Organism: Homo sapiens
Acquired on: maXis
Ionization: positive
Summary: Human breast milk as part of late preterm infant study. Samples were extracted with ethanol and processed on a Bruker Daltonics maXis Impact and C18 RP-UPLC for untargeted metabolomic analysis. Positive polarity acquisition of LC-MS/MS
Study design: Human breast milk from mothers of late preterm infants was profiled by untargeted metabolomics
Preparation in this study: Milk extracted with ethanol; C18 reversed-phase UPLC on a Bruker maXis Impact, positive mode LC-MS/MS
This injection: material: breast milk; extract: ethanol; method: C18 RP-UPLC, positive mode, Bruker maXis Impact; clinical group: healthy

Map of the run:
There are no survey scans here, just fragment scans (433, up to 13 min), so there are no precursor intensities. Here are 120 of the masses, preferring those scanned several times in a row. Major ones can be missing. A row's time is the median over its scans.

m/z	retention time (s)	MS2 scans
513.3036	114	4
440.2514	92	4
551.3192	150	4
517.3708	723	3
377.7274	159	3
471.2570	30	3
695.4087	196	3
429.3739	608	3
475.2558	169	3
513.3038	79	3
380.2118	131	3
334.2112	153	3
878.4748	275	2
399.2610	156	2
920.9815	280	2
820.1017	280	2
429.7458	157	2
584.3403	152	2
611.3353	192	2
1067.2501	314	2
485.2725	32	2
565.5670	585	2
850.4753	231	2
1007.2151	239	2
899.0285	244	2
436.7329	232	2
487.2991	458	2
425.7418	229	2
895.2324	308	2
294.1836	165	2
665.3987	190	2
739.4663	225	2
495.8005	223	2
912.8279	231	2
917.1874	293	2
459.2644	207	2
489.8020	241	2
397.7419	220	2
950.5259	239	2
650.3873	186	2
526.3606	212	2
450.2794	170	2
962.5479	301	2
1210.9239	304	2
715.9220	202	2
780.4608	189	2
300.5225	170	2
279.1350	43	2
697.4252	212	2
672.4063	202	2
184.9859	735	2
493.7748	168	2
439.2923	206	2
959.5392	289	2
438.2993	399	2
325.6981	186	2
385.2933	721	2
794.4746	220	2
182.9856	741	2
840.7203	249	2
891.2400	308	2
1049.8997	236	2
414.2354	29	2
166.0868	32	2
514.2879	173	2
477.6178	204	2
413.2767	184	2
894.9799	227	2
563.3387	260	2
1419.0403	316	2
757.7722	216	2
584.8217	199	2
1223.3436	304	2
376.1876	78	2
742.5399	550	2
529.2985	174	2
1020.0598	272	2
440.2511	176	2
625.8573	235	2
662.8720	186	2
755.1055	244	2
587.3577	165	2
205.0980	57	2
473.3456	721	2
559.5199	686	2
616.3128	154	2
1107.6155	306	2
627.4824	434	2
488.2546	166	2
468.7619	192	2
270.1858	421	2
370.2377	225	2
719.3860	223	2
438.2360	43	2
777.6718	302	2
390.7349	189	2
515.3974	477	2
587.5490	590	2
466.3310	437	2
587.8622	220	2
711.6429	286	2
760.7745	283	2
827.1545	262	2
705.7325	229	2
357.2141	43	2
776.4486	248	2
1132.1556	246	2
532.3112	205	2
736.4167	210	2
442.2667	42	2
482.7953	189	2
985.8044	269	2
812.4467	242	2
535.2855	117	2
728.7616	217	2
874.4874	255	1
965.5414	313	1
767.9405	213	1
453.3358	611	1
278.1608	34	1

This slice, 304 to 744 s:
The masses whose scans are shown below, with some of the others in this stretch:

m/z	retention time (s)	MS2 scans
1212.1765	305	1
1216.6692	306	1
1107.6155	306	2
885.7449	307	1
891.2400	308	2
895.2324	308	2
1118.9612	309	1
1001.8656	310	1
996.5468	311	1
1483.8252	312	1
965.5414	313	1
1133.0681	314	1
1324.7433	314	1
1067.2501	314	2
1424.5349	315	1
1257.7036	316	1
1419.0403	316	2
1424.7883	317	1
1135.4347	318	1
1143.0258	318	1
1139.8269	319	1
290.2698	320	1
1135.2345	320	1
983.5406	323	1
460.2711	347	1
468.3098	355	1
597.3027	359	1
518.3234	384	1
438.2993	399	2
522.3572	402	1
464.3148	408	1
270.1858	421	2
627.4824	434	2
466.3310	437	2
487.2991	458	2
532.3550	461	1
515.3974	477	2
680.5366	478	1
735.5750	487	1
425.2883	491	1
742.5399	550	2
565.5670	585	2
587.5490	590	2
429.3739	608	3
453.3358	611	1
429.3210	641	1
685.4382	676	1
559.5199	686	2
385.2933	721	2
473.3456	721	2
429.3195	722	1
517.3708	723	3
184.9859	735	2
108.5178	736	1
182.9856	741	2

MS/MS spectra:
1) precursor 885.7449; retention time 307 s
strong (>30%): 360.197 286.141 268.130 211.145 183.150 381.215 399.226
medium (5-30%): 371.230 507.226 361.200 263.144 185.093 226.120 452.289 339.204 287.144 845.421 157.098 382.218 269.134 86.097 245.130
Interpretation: Small ions: 157.098 C7H13N2O2+, 86.097 C5H12N+. No confident formula. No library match.

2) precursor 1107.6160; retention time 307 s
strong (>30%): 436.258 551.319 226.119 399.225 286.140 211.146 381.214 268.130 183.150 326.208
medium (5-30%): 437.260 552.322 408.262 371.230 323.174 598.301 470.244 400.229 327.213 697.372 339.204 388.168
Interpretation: No confident formula. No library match.

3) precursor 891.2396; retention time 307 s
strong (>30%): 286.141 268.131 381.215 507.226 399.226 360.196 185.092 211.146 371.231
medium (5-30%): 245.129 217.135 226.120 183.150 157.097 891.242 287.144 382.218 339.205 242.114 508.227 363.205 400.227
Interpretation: Small ions: 157.097 C7H13N2O2+. No confident formula. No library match.

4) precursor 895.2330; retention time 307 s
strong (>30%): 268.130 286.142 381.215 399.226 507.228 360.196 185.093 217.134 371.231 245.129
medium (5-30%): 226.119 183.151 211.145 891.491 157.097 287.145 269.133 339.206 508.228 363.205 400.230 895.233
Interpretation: Small ions: 157.097 C7H13N2O2+. No confident formula. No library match.

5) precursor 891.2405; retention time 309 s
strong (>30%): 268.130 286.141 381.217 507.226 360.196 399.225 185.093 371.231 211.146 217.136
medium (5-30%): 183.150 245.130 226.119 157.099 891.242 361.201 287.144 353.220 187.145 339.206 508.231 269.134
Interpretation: No confident formula. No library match.

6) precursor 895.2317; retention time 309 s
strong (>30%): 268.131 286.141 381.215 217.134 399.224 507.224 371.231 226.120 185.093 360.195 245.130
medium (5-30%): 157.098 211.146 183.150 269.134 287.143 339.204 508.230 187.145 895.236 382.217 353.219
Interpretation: Small ions: 157.098 C7H13N2O2+. No confident formula. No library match.

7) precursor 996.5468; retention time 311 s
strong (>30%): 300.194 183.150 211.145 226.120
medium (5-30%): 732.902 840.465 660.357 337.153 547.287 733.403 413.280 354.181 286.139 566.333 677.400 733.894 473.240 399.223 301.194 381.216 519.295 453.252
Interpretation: No confident formula. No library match.

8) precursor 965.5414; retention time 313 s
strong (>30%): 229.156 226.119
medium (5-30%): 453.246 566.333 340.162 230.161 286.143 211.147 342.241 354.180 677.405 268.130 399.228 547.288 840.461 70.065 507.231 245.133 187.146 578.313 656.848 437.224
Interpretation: Small ions: 70.065 C4H8N+. No confident formula. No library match.

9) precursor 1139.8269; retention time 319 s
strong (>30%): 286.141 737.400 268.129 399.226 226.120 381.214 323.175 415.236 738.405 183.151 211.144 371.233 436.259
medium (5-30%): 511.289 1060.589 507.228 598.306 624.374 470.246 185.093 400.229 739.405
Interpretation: No confident formula. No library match.

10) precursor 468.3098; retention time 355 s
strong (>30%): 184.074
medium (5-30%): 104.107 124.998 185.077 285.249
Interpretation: [M+H]+ of LPC 14:0, C22H46NO7P (rule-based lipid annotation).
Peak formulas, by exact mass:
184.074 C5H15NO4P+
104.107 C5H14NO+

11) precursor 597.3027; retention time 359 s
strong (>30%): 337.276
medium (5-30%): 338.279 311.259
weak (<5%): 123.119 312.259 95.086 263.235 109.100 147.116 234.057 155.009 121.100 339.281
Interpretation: Tentatively the lipid LPI 18:2 (C27H49O12P, [M+H]+). Confidence 0.65.
Peak formulas, by exact mass:
337.276 C21H37O3+
311.259 C19H35O3+

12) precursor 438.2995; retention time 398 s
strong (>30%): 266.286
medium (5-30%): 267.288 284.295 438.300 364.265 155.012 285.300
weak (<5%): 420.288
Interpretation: [M+H]+ of LPE O-16:1, C21H44NO6P; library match, given at the level the spectrum supports. Double-bond position and branching are not determined. Compound class: ether lysophosphatidylethanolamine.
Peak formulas, by exact mass:
438.300 C21H45NO6P+ precursor
420.288 C21H43NO5P+
284.295 C18H38NO+
266.286 C18H36N+
155.012 C3H8O5P+

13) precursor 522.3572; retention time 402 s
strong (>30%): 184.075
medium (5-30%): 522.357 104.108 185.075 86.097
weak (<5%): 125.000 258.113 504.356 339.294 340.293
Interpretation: LPC 18:1, C26H52NO7P, [M+H]+; lysophosphatidylcholine by its class-specific fragments. The chain is known only by its carbons and double bonds.
Peak formulas, by exact mass:
522.357 C26H53NO7P+ precursor
125.000 C2H6O4P+
104.108 C5H14NO+
86.097 C5H12N+

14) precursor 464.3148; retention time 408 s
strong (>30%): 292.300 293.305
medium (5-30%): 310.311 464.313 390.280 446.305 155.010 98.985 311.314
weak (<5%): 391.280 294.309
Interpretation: Likely formula C23H46NO6P ([M+H]+, ion C23H47NO6P+). Confidence 0.99.
Peak formulas, by exact mass:
464.313 C23H47NO6P+ precursor
446.305 C23H45NO5P+
390.280 C20H41NO4P+
310.311 C20H40NO+
292.300 C20H38N+
155.010 C3H8O5P+
98.985 H4O4P+
Candidates for C23H46NO6P [M+H]+, with the chance of each:
CCCCCC=CCC=CCCCCCCCCNCCOP(=O)(O)OCC(O)CO (in silico) (14%)
something else (86%)

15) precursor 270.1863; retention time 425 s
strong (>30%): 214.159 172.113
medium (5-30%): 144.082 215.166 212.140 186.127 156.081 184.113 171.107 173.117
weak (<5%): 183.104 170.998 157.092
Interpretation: Likely formula C18H23NO ([M+H]+, ion C18H24NO+). Confidence 0.90.
Peak formulas, by exact mass:
214.159 C15H20N+
184.113 C13H14N+
172.113 C12H14N+
156.081 C11H10N+
144.082 C10H10N+

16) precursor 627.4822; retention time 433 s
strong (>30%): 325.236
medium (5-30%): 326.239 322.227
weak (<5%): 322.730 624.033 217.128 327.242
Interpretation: Ion formula C34H68NaO8+; adduct and structure open. Confidence 0.99. Class: Glycerolipids.
Peak formulas, by exact mass:
325.236 C17H34NaO4+

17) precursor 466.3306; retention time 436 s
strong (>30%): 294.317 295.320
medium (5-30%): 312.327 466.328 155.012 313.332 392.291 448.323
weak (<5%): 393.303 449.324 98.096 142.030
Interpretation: Tentatively the lipid LPE O-18:1 (C23H48NO6P, [M+H]+). This ion alone may not settle the call. Confidence 0.64.
Peak formulas, by exact mass:
466.328 C23H49NO6P+ precursor
312.327 C20H42NO+
294.317 C20H40N+

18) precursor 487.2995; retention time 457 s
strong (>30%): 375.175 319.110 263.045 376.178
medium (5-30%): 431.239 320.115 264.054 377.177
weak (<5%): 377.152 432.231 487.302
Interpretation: Best ion formula, uncertain: C29H44O4P+. A better scan would help confirm this.

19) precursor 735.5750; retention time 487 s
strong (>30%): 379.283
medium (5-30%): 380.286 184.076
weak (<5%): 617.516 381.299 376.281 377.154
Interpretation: Ion formula C42H80NaO8+; adduct and structure open. Confidence 0.95. Class: Glycerolipids.
Peak formulas, by exact mass:
379.283 C21H40NaO4+

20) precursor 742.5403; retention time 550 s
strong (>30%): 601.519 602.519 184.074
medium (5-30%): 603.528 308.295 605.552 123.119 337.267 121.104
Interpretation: Ion formula C41H77NO8P+; adduct and structure open. Confidence 1.00. Class: Glycerophospholipids.
Peak formulas, by exact mass:
605.552 C39H73O4+
184.074 C5H15NO4P+

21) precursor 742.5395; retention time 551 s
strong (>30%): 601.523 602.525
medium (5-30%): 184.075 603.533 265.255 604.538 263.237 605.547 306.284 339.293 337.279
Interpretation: Ion formula C41H77NO8P+; adduct and structure open. Confidence 0.99. Class: Glycerophospholipids.
Peak formulas, by exact mass:
601.523 C39H69O4+
263.237 C18H31O+
184.075 C5H15NO4P+

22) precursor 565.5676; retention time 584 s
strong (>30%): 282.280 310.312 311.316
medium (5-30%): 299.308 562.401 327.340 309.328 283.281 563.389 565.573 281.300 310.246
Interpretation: [M+H]+ of C36H72N2O2; probably N-[2-(hexadecanoylamino)ethyl]octadecanamide, CCCCCCCCCCCCCCCCCC(=O)NCCNC(=O)CCCCCCCCCCCCCCC or a near isomer. Confidence 0.73. Class: Fatty Acyls.
Peak formulas, by exact mass:
565.573 C36H73N2O2+ precursor
310.312 C20H40NO+
309.328 C20H41N2+
282.280 C18H36NO+

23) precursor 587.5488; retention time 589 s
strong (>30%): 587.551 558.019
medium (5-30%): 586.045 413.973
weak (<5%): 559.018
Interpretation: Appears at about the same time as scan 22, and the two masses fit one molecule, C36H72N2O2, as [M+H]+ there and [M+Na]+ here. So this ion is probably C36H72N2NaO2+.

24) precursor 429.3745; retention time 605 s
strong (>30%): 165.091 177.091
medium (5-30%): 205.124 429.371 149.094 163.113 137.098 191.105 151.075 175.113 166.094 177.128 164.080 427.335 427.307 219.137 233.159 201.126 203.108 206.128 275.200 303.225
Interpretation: Ion formula C29H49O2+; adduct and structure open. Confidence 0.94. Class: Prenol lipids. A better scan would help confirm this.
Peak formulas, by exact mass:
429.371 C29H49O2+ precursor
205.124 C13H17O2+
203.108 C13H15O2+
177.128 C12H17O+
177.091 C11H13O2+
175.113 C12H15O+
165.091 C10H13O2+
163.113 C11H15O+

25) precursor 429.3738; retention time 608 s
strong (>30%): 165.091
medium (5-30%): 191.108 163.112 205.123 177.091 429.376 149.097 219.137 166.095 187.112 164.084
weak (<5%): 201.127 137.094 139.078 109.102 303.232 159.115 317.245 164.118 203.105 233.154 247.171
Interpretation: Likely formula C29H48O2 ([M+H]+, ion C29H49O2+). Confidence 0.73. Class: Prenol lipids.
Peak formulas, by exact mass:
429.376 C29H49O2+ precursor
205.123 C13H17O2+
201.127 C14H17O+
191.108 C12H15O2+
187.112 C13H15O+
177.091 C11H13O2+
165.091 C10H13O2+
163.112 C11H15O+
149.097 C10H13O+
109.102 C8H13+

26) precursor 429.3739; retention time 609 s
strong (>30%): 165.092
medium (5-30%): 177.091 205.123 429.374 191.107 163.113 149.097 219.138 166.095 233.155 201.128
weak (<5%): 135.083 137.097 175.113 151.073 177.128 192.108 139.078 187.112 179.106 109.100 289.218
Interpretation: Ion formula C29H49O2+; adduct and structure open. Confidence 0.96. Class: Prenol lipids.
Peak formulas, by exact mass:
429.374 C29H49O2+ precursor
233.155 C15H21O2+
219.138 C14H19O2+
205.123 C13H17O2+
201.128 C14H17O+
191.107 C12H15O2+
177.091 C11H13O2+
175.113 C12H15O+
165.092 C10H13O2+
163.113 C11H15O+
149.097 C10H13O+
137.097 C9H13O+

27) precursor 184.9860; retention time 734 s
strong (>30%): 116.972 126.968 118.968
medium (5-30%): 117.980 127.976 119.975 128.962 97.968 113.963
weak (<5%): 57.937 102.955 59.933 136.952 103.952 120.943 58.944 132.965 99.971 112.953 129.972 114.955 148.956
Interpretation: Reads as inorganic or metal-containing ion. Confidence 0.80.

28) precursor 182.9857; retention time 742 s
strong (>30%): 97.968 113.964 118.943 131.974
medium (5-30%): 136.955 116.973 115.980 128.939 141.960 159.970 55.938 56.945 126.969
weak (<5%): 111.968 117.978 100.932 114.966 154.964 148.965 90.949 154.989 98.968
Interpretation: Reads as inorganic or metal-containing ion. Confidence 0.80.

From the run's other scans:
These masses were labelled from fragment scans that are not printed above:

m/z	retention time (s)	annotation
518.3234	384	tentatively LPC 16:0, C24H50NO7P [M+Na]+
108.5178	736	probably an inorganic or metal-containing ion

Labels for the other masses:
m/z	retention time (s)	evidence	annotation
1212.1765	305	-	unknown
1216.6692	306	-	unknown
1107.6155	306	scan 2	unknown
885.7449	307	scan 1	unknown
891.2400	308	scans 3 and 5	unknown
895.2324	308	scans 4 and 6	unknown
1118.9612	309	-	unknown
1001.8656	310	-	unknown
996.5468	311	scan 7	unknown
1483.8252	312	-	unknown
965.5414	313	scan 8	unknown
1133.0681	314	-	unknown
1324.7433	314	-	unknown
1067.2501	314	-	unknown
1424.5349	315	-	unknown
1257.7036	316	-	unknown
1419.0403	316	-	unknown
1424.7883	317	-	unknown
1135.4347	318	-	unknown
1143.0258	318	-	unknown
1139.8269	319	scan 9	unknown
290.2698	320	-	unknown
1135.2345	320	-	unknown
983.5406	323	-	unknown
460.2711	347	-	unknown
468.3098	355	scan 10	LPC 14:0, C22H46NO7P [M+H]+
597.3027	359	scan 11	tentatively LPI 18:2, C27H49O12P [M+H]+
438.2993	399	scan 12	putatively LPE O-16:1, C21H44NO6P [M+H]+
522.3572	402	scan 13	LPC 18:1, C26H52NO7P [M+H]+
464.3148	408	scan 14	probably C23H46NO6P [M+H]+
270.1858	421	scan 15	probably C18H23NO [M+H]+
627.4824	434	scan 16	C34H68NaO8+
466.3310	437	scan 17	tentatively LPE O-18:1, C23H48NO6P [M+H]+
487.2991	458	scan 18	tentatively C29H44O4P+
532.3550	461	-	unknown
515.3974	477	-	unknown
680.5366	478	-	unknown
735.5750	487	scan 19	C42H80NaO8+
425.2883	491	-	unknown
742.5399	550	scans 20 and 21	C41H77NO8P+
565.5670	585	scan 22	likely N-[2-(hexadecanoylamino)ethyl]octadecanamide or an isomer, C36H72N2O2 [M+H]+, usually a lab contaminant
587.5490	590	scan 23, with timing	probably [M+Na]+ of the molecule that gives 565.5670 (likely N-[2-(hexadecanoylamino)ethyl]octadecanamide or an isomer), usually a lab contaminant
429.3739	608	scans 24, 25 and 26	probably C29H48O2 [M+H]+
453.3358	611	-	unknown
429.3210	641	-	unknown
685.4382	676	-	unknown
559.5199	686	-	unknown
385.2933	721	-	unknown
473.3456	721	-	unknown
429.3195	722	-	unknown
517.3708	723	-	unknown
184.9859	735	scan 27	probably an inorganic or metal-containing ion
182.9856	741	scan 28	probably an inorganic or metal-containing ion

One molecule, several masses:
- At 585 s, 2 masses probably come from one molecule, likely N-[2-(hexadecanoylamino)ethyl]octadecanamide or an isomer (C36H72N2O2), usually a lab contaminant: 565.5670 [M+H]+ and 587.5490 [M+Na]+.